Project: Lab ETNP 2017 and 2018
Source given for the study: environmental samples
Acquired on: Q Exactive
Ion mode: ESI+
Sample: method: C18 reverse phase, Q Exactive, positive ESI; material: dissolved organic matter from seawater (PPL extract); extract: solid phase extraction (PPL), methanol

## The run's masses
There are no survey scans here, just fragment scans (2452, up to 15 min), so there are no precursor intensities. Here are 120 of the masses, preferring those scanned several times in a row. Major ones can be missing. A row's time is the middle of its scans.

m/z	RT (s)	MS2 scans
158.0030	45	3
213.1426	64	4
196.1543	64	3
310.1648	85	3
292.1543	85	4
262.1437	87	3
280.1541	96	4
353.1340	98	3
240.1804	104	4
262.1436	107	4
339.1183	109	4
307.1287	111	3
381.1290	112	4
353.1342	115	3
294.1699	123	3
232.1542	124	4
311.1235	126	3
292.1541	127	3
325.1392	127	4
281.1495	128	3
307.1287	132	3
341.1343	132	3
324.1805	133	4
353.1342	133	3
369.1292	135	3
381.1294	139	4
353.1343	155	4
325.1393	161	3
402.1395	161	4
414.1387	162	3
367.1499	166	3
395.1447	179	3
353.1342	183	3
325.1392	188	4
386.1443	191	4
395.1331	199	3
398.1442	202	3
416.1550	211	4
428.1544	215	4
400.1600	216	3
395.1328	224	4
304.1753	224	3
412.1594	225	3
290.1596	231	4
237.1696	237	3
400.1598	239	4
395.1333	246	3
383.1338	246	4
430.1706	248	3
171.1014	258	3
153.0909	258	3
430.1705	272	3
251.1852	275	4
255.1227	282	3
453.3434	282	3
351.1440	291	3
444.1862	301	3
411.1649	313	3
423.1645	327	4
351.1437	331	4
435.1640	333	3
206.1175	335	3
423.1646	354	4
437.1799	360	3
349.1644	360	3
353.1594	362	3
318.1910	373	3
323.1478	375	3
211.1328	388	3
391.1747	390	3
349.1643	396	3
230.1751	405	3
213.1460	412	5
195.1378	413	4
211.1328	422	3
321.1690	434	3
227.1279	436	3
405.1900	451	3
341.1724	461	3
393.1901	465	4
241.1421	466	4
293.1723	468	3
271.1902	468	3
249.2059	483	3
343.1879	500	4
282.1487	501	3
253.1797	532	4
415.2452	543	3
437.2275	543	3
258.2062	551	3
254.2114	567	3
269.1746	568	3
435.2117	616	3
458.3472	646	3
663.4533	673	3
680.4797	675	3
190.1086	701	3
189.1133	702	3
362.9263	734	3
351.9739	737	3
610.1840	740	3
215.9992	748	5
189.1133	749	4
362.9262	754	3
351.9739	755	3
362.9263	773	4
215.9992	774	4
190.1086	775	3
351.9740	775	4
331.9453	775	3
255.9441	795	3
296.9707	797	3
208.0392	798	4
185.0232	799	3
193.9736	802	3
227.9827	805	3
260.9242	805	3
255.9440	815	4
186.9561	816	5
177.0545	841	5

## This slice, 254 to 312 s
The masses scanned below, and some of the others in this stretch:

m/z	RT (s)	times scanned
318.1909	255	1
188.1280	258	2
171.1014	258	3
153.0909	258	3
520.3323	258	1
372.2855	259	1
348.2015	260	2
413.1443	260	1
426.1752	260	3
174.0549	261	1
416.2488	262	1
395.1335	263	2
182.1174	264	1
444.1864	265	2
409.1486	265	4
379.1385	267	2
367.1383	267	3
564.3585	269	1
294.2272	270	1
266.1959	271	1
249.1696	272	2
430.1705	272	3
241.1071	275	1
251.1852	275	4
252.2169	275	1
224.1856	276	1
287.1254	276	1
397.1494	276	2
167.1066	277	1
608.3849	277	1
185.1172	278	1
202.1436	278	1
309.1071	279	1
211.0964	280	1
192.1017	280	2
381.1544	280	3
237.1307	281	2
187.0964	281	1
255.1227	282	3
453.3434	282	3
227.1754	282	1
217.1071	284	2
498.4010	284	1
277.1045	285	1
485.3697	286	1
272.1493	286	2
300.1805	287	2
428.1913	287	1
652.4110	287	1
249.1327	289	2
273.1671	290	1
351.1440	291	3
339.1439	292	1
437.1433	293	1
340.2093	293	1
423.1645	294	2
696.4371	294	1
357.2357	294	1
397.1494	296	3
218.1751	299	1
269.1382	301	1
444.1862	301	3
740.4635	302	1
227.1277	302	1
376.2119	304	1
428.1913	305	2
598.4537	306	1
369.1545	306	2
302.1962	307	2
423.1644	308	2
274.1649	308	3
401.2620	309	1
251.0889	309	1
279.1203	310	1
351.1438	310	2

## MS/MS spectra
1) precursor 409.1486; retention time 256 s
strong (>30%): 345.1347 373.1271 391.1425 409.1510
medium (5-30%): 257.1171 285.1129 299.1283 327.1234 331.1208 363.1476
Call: Ion formula C20H25O9+; adduct and structure open. Estimated probability 1.00.
Annotated peaks: 409.1510: precursor; 373.1271: C20H21O7+ loss of 2 H2O; 327.1234: C19H19O5+; 299.1283: C18H19O4+; 285.1129: C17H17O4+; 257.1171: C16H17O3+

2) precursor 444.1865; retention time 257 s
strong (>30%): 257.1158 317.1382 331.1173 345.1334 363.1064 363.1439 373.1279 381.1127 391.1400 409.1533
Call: Ion C20H30NO10+, likely [M+NH4]+ of C20H26O10; structure open. Estimated probability 0.95.
Annotated peaks: 373.1279: C20H21O7+; 363.1439: C19H23O7+; 363.1064: C18H19O8+; 345.1334: C19H21O6+; 331.1173: C18H19O6+; 317.1382: C18H21O5+

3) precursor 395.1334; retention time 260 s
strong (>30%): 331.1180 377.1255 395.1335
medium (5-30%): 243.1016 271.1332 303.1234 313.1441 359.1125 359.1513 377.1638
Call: Ion C19H23O9+, likely [M+H]+ of C19H22O9; structure open. Estimated probability 0.88.
Annotated peaks: 395.1335: precursor; 359.1125: C19H19O7+ loss of 2 H2O; 331.1180: C18H19O6+ loss of CH2O2 + H2O; 303.1234: C17H19O5+ loss of C2H4O4; 271.1332: C17H19O3+; 243.1016: C15H15O3+

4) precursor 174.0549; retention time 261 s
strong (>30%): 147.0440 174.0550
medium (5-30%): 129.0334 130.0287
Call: Ion formula C10H8NO2+; adduct and structure open. Estimated probability 1.00.
Annotated peaks: 174.0550: precursor; 147.0440: C9H7O2+ loss of HCN; 129.0334: C9H5O+ loss of CH3NO

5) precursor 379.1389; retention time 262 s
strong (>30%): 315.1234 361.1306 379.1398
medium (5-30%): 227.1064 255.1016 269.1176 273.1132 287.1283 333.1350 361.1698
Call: Ion formula C19H23O8+; adduct and structure open. Estimated probability 0.98.
Annotated peaks: 379.1398: precursor; 315.1234: C18H19O5+ loss of CH2O2 + H2O; 287.1283: C17H19O4+ loss of C2H4O4; 269.1176: C17H17O3+; 255.1016: C16H15O3+; 227.1064: C15H15O2+

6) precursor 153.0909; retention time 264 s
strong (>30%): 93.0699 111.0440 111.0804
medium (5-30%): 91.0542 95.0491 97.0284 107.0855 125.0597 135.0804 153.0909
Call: Ion formula C9H13O2+; adduct and structure open. Estimated probability 1.00.
Annotated peaks: 153.0909: precursor; 135.0804: C9H11O+ loss of H2O; 125.0597: C7H9O2+ loss of C2H4; 111.0804: C7H11O+ loss of C2H2O; 111.0440: C6H7O2+ loss of C3H6; 107.0855: C8H11+ loss of CH2O2; 97.0284: C5H5O2+ loss of C4H8; 95.0491: C6H7O+ loss of C3H6O; 93.0699: C7H9+ loss of C2H4O2; 91.0542: C7H7+ loss of C2H6O2

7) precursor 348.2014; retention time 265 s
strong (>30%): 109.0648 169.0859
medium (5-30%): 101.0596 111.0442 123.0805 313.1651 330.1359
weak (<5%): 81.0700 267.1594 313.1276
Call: Ion C16H30NO7+, likely [M+NH4]+ of C16H26O7; structure open. Estimated probability 0.86.
Annotated peaks: 313.1651: C16H25O6+ loss of H2O + NH3; 267.1594: C15H23O4+; 169.0859: C9H13O3+; 123.0805: C8H11O+; 111.0442: C6H7O2+; 109.0648: C7H9O+; 101.0596: C5H9O2+; 81.0700: C6H9+

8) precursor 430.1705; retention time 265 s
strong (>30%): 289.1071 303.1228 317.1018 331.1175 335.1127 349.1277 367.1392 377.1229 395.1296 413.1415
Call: Ion C19H28NO10+, likely [M+NH4]+ of C19H24O10; structure open. Estimated probability 0.96.
Annotated peaks: 377.1229: C19H21O8+ loss of 2 H2O + NH3; 367.1392: C18H23O8+ loss of CH5NO2; 349.1277: C18H21O7+; 335.1127: C17H19O7+; 331.1175: C18H19O6+; 317.1018: C17H17O6+; 303.1228: C17H19O5+; 289.1071: C16H17O5+

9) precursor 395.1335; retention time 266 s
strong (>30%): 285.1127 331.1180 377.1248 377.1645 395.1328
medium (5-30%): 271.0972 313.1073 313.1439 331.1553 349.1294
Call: Ion C19H23O9+, likely [M+H]+ of C19H22O9; structure open. Estimated probability 0.91.
Annotated peaks: 395.1328: precursor; 331.1180: C18H19O6+ loss of CH2O2 + H2O; 313.1073: C18H17O5+; 285.1127: C17H17O4+; 271.0972: C16H15O4+

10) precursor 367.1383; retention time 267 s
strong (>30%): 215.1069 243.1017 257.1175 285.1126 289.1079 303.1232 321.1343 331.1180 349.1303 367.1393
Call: Ion C18H23O8+, likely [M+H]+ of C18H22O8; structure open. Estimated probability 0.89.
Annotated peaks: 367.1393: precursor; 331.1180: C18H19O6+ loss of 2 H2O; 303.1232: C17H19O5+ loss of CH2O2 + H2O; 289.1079: C16H17O5+ loss of C2H6O3; 285.1126: C17H17O4+; 257.1175: C16H17O3+; 243.1017: C15H15O3+; 215.1069: C14H15O2+

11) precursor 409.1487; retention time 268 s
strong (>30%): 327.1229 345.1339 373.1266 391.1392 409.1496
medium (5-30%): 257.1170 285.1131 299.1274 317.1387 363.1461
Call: [M+H]+ of C20H24O9; a weak lead is Eurycomanone, C=C1C(O)C2(O)OCC34C(CC5C(C)=CC(=O)C(O)C5(C)C23)OC(=O)C(O)C14O or something close to it. Estimated probability 0.56.
Annotated peaks: 409.1496: precursor; 391.1392: C20H23O8+ loss of H2O; 345.1339: C19H21O6+ loss of CH2O2 + H2O; 327.1229: C19H19O5+; 317.1387: C18H21O5+ loss of C2H4O4; 299.1274: C18H19O4+; 257.1170: C16H17O3+
Chance of each structure for C20H24O9 [M+H]+: Eurycomanone, C=C1C(O)C2(O)OCC34C(CC5C(C)=CC(=O)C(O)C5(C)C23)OC(=O)C(O)C14O 19%; CC1C(=O)OC2C(O)C34C5CC(C(C)(C)C)C36CC(=O)OC6OC4(C(=O)O5)C12O 9%; CC1=CC(=O)C(O)C2(C)C1CC1OC(=O)C(O)C3(O)C(C)C4(O)C(=O)OCC13C42 7%; none of these 65%

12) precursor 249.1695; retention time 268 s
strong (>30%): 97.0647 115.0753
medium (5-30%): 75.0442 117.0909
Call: Ion C12H25O5+, likely [M+H]+ of C12H24O5; structure open. Estimated probability 0.98.
Annotated peaks: 117.0909: C6H13O2+; 115.0753: C6H11O2+; 97.0647: C6H9O+; 75.0442: C3H7O2+

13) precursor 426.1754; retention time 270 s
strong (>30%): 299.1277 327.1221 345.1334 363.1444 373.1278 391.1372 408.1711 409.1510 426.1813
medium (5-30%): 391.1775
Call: Ion C20H28NO9+, likely [M+NH4]+ of C20H24O9; structure open. Estimated probability 0.92.
Annotated peaks: 373.1278: C20H21O7+ loss of 2 H2O + NH3; 363.1444: C19H23O7+ loss of CH5NO2; 345.1334: C19H21O6+; 327.1221: C19H19O5+; 299.1277: C18H19O4+

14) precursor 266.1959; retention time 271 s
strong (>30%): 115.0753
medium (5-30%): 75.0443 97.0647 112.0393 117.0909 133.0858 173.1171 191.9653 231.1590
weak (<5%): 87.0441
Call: Comes out with scan 12, and together they fit one molecule, C12H24O5, as [M+H]+ there and [M+NH4]+ here. That would make the ion C12H28NO5+.
Annotated peaks: 231.1590: C12H23O4+ loss of H2O + NH3; 173.1171: C9H17O3+; 133.0858: C6H13O3+; 117.0909: C6H13O2+; 115.0753: C6H11O2+; 97.0647: C6H9O+; 87.0441: C4H7O2+; 75.0443: C3H7O2+

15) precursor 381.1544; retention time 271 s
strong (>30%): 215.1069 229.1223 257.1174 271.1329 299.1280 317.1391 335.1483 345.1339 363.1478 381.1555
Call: Ion C19H25O8+, likely [M+H]+ of C19H24O8; structure open. Estimated probability 0.97.
Annotated peaks: 381.1555: precursor; 345.1339: C19H21O6+ loss of 2 H2O; 335.1483: C18H23O6+ loss of CH2O2; 317.1391: C18H21O5+ loss of CH2O2 + H2O; 299.1280: C18H19O4+; 271.1329: C17H19O3+; 257.1174: C16H17O3+; 229.1223: C15H17O2+; 215.1069: C14H15O2+

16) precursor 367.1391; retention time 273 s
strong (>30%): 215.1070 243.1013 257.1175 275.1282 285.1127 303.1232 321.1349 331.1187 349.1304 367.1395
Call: Ion C18H23O8+, likely [M+H]+ of C18H22O8; structure open. Estimated probability 0.88.
Annotated peaks: 367.1395: precursor; 303.1232: C17H19O5+ loss of CH2O2 + H2O; 285.1127: C17H17O4+; 275.1282: C16H19O4+ loss of C2H4O4; 257.1175: C16H17O3+; 243.1013: C15H15O3+; 215.1070: C14H15O2+

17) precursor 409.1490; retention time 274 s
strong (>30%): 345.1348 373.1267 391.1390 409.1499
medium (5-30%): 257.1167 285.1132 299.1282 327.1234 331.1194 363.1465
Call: [M+H]+ of C20H24O9; a weak lead is Eurycomanone, C=C1C(O)C2(O)OCC34C(CC5C(C)=CC(=O)C(O)C5(C)C23)OC(=O)C(O)C14O or something close to it. Estimated probability 0.57.
Annotated peaks: 409.1499: precursor; 391.1390: C20H23O8+ loss of H2O; 327.1234: C19H19O5+; 299.1282: C18H19O4+; 257.1167: C16H17O3+
Chance of each structure for C20H24O9 [M+H]+: Eurycomanone, C=C1C(O)C2(O)OCC34C(CC5C(C)=CC(=O)C(O)C5(C)C23)OC(=O)C(O)C14O 19%; CC1C(=O)OC2C(O)C34C5CC(C(C)(C)C)C36CC(=O)OC6OC4(C(=O)O5)C12O 9%; CC1=CC(=O)C(O)C2(C)C1CC1OC(=O)C(O)C3(O)C(C)C4(O)C(=O)OCC13C42 7%; none of these 65%

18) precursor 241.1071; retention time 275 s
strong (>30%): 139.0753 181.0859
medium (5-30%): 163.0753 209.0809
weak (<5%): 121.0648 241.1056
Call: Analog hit: Papyracillic acid A | C=C1C(C)C(C)(O)OC12OC(=O)C=C2OC | [M+H]+ | delta +14.0157 | +CH2. So [M+H]+ of C12H16O5. The formula is firmer than the structure.
Annotated peaks: 241.1056: precursor; 209.0809: C11H13O4+ loss of CH4O; 181.0859: C10H13O3+ loss of C2H4O2; 163.0753: C10H11O2+ loss of C2H6O3; 139.0753: C8H11O2+; 121.0648: C8H9O+

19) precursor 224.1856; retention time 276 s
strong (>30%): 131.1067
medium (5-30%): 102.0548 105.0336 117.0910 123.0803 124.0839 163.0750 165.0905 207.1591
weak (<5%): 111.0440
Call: Ion formula probably C10H26NO4+. Estimated probability 0.54.
Annotated peaks: 207.1591: C10H23O4+ loss of NH3; 131.1067: C7H15O2+; 123.0803: C8H11O+; 117.0910: C6H13O2+; 102.0548: C4H8NO2+

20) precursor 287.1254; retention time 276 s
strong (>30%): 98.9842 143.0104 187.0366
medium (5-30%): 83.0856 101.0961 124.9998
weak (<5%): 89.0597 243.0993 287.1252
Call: Elutes with scan 12, and together they fit one molecule, C12H24O5, as [M+H]+ there and [M+K]+ here. That would make the ion C12H24KO5+.
Annotated peaks: 287.1252: precursor; 243.0993: C10H20KO4+ loss of C2H4O; 187.0366: C6H12KO4+; 143.0104: C4H8KO3+; 124.9998: C4H6KO2+; 101.0961: C6H13O+; 98.9842: C2H4KO2+; 89.0597: C4H9O2+; 83.0856: C6H11+

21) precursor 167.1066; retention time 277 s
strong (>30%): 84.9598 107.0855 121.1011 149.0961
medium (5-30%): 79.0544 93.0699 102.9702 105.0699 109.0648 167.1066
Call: Ion formula C10H15O2+; adduct and structure open. May be an in-source fragment. Estimated probability 1.00.
Annotated peaks: 167.1066: precursor; 149.0961: C10H13O+ loss of H2O; 121.1011: C9H13+ loss of CH2O2; 109.0648: C7H9O+ loss of C3H6O; 107.0855: C8H11+ loss of C2H4O2; 105.0699: C8H9+ loss of C2H6O2; 93.0699: C7H9+ loss of C3H6O2; 79.0544: C6H7+ loss of C4H8O2

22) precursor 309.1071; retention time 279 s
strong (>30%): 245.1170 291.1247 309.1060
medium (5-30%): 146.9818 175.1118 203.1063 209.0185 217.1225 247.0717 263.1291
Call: Ion formula C10H23NaO7P+; adduct and structure open. Another ion of the same compound would help confirm this.

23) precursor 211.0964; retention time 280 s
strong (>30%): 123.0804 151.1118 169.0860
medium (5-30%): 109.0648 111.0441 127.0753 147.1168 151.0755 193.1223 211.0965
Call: Ion formula C11H15O4+; adduct and structure open. Estimated probability 1.00.
Annotated peaks: 211.0965: precursor; 169.0860: C9H13O3+ loss of C2H2O; 151.0755: C9H11O2+ loss of C2H4O2; 127.0753: C7H11O2+ loss of C4H4O2; 123.0804: C8H11O+ loss of C3H4O3; 111.0441: C6H7O2+; 109.0648: C7H9O+

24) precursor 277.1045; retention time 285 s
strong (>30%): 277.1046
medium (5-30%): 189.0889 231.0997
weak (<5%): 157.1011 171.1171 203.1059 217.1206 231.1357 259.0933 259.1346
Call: Ion C13H18NaO5+, likely [M+Na]+ of C13H18O5; structure open. Estimated probability 0.94.
Annotated peaks: 277.1046: precursor; 259.0933: C13H16NaO4+ loss of H2O; 231.0997: C12H16NaO3+ loss of CH2O2; 203.1059: C13H15O2+; 189.0889: C10H14NaO2+ loss of C3H4O3; 157.1011: C12H13+

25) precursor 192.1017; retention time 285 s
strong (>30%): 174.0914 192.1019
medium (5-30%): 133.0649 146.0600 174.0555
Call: Ion formula C11H14NO2+; adduct and structure open. Estimated probability 1.00.
Annotated peaks: 192.1019: precursor; 174.0914: C11H12NO+ loss of H2O; 146.0600: C9H8NO+ loss of C2H6O; 133.0649: C9H9O+ loss of C2H5NO

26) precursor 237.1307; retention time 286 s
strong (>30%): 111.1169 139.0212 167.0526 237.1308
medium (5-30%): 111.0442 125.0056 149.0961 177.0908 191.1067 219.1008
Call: Ion formula C14H21OS+; adduct and structure open. Estimated probability 1.00.
Annotated peaks: 237.1308: precursor; 167.0526: C9H11OS+ loss of C5H10; 149.0961: C10H13O+ loss of C4H8S; 139.0212: C7H7OS+ loss of C7H14; 125.0056: C6H5OS+; 111.1169: C8H15+

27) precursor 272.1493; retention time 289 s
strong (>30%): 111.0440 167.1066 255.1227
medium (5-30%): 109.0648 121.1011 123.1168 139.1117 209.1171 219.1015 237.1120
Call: Elutes with scan 24, and together they fit one molecule, C13H18O5, as [M+Na]+ there and [M+NH4]+ here. So this ion is probably C13H22NO5+.
Annotated peaks: 255.1227: C13H19O5+ loss of NH3; 237.1120: C13H17O4+ loss of H2O + NH3; 219.1015: C13H15O3+ loss of 2 H2O + NH3; 209.1171: C12H17O3+ loss of CH5NO2; 167.1066: C10H15O2+; 139.1117: C9H15O+; 123.1168: C9H15+; 121.1011: C9H13+; 111.0440: C6H7O2+; 109.0648: C7H9O+

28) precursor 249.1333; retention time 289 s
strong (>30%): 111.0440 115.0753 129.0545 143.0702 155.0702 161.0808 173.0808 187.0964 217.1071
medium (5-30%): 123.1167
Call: Ion C11H21O6+, likely [M+H]+ of C11H20O6; structure open. Estimated probability 0.99.
Annotated peaks: 217.1071: C10H17O5+ loss of CH4O; 187.0964: C9H15O4+ loss of C2H6O2; 173.0808: C8H13O4+ loss of C3H8O2; 161.0808: C7H13O4+ loss of C4H8O2; 155.0702: C8H11O3+; 143.0702: C7H11O3+; 129.0545: C6H9O3+; 123.1167: C9H15+; 115.0753: C6H11O2+; 111.0440: C6H7O2+
Chance of each structure for C11H20O6 [M+H]+: 6-O-[2-(2-hydroxyethoxy)ethyl] 1-O-methyl hexanedioate, COC(=O)CCCCC(=O)OCCOCCO (in silico) 13%; O=C(O)CCCCCC(=O)OCCOCCO (in silico) 4%; none of these 83%

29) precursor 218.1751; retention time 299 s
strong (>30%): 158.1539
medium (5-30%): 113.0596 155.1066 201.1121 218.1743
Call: Ion C11H24NO3+, likely [M+H]+ of C11H23NO3; structure open. Estimated probability 0.80.
Annotated peaks: 218.1743: precursor; 158.1539: C9H20NO+ loss of C2H4O2; 155.1066: C9H15O2+; 113.0596: C6H9O2+

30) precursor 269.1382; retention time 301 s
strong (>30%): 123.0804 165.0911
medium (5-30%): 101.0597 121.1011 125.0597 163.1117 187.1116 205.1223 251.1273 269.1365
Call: Ion formula C14H21O5+; adduct and structure open. A better scan would help confirm this. Estimated probability 0.97.
Annotated peaks: 269.1365: precursor; 251.1273: C14H19O4+ loss of H2O; 205.1223: C13H17O2+ loss of CH2O2 + H2O; 187.1116: C13H15O+; 165.0911: C10H13O2+; 163.1117: C11H15O+; 125.0597: C7H9O2+; 123.0804: C8H11O+; 121.1011: C9H13+; 101.0597: C5H9O2+

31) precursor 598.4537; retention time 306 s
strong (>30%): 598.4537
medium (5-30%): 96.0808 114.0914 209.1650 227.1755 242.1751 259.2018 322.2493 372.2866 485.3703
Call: Ion C31H60N5O6+, likely [M+H]+ of C31H59N5O6; structure open. Estimated probability 0.99.
Annotated peaks: 598.4537: precursor; 485.3703: C25H49N4O5+; 322.2493: C18H32N3O2+; 259.2018: C13H27N2O3+; 242.1751: C13H24NO3+; 227.1755: C12H23N2O2+; 209.1650: C12H21N2O+; 114.0914: C6H12NO+; 96.0808: C6H10N+
Chance of each structure for C31H59N5O6 [M+H]+: COC(=O)CCCCCNC(=O)CCCCCNC(=O)CCCCCNC(=O)CCCCCNC(=O)CCCCCN (in silico) 18%; none of these 82%

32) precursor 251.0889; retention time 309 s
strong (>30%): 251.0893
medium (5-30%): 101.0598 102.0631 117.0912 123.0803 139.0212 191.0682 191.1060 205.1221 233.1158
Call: Ion formula probably C11H16NaO5+. Estimated probability 0.54.
Annotated peaks: 251.0893: precursor; 191.0682: C9H12NaO3+ loss of C2H4O2; 123.0803: C8H11O+; 117.0912: C6H13O2+; 101.0598: C5H9O2+

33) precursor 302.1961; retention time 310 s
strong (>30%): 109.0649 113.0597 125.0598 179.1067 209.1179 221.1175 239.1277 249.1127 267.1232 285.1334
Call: Ion C15H28NO5+, likely [M+NH4]+ of C15H24O5; structure open. A better scan would help confirm this. Estimated probability 0.89.
Annotated peaks: 239.1277: C13H19O4+; 221.1175: C13H17O3+; 209.1179: C12H17O3+; 125.0598: C7H9O2+; 113.0597: C6H9O2+; 109.0649: C7H9O+

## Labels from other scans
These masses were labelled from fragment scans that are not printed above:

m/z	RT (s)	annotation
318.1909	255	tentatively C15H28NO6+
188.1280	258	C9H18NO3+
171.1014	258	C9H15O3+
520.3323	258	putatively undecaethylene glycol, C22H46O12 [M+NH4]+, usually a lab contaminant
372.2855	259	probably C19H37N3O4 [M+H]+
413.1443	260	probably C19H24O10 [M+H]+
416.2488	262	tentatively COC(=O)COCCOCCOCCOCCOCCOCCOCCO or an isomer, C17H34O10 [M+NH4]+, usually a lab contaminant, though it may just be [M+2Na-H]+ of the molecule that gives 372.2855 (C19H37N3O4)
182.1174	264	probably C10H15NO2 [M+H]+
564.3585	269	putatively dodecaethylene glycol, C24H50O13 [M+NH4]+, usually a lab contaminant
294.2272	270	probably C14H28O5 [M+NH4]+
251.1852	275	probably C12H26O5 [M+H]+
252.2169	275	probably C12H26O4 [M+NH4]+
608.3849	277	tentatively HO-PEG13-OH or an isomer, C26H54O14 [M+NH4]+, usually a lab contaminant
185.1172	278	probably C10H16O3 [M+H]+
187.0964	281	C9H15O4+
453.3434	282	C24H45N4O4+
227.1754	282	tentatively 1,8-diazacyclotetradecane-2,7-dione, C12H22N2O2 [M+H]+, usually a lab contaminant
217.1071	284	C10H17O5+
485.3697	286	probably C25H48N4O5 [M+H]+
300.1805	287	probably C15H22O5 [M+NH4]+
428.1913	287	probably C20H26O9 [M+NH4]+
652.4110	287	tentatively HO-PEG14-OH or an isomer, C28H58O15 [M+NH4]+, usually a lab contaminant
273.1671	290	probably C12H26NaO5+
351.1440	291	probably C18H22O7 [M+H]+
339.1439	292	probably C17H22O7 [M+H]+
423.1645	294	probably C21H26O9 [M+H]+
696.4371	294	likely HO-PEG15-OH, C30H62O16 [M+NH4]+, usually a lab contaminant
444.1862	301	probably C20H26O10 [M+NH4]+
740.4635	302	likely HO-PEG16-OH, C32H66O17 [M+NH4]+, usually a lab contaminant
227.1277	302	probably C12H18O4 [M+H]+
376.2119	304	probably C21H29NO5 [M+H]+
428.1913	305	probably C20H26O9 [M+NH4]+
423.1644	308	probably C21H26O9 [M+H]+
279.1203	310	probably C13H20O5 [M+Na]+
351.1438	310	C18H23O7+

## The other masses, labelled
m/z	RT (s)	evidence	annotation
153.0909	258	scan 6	C9H13O2+
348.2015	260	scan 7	probably C16H26O7 [M+NH4]+
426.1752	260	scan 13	probably C20H24O9 [M+NH4]+
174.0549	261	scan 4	C10H8NO2+
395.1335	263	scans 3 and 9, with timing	probably [M+H-H2O]+ of the molecule that gives 413.1443 (C19H24O10)
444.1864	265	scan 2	probably C20H26O10 [M+NH4]+
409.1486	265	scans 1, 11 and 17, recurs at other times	tentatively Eurycomanone or an isomer, C20H24O9 [M+H]+ (perhaps background, or a peak's tail)
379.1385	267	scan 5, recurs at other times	C19H23O8+ (perhaps background, or a peak's tail)
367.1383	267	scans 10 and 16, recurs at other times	probably C18H22O8 [M+H]+ (perhaps background, or a peak's tail)
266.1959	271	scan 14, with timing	probably [M+NH4]+ of the molecule that gives 249.1696 (C12H24O5)
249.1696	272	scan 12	probably C12H24O5 [M+H]+
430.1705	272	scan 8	probably C19H24O10 [M+NH4]+
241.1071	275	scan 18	probably C12H16O5 [M+H]+
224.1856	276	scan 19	tentatively C10H26NO4+
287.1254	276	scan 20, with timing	probably [M+K]+ of the molecule that gives 249.1696 (C12H24O5)
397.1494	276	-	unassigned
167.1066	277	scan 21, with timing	probably [M+H-H2O]+ of the molecule that gives 185.1172 (C10H16O3)
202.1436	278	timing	probably [M+NH4]+ of the molecule that gives 185.1172 (C10H16O3)
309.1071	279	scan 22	probably C10H23NaO7P+
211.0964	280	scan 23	C11H15O4+
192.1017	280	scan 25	C11H14NO2+
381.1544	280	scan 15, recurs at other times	probably C19H24O8 [M+H]+ (perhaps background, or a peak's tail)
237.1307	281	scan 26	C14H21OS+
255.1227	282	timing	probably [M+H]+ of the molecule that gives 272.1493 (C13H18O5)
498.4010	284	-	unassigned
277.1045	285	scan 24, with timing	probably [M+Na]+ of the molecule that gives 272.1493 (C13H18O5)
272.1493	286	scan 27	probably C13H18O5 [M+NH4]+
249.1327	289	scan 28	probably C11H20O6 [M+H]+
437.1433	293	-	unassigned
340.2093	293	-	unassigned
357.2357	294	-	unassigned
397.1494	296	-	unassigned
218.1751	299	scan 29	probably C11H23NO3 [M+H]+
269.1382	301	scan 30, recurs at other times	probably C14H21O5+ (perhaps background, or a peak's tail)
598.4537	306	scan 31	probably C31H59N5O6 [M+H]+
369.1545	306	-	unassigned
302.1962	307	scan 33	probably C15H24O5 [M+NH4]+
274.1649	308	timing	probably [M+NH4]+ of the molecule that gives 279.1203 (C13H20O5)
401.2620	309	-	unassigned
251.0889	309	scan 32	tentatively C11H16NaO5+

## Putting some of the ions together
- At 260 s, 2 masses probably come from one molecule, C19H24O10: 413.1443 [M+H]+ and 395.1335 [M+H-H2O]+.
- At 272 s, 3 masses probably come from one molecule, C12H24O5: 249.1696 [M+H]+, 266.1959 [M+NH4]+ and 287.1254 [M+K]+.
- At 278 s, 3 masses probably come from one molecule, C10H16O3: 185.1172 [M+H]+, 202.1436 [M+NH4]+ and 167.1066 [M+H-H2O]+.
- At 286 s, 3 masses probably come from one molecule, C13H18O5: 272.1493 [M+NH4]+, 255.1227 [M+H]+ and 277.1045 [M+Na]+.
- At 310 s, 2 masses probably come from one molecule, C13H20O5: 279.1203 [M+Na]+ and 274.1649 [M+NH4]+.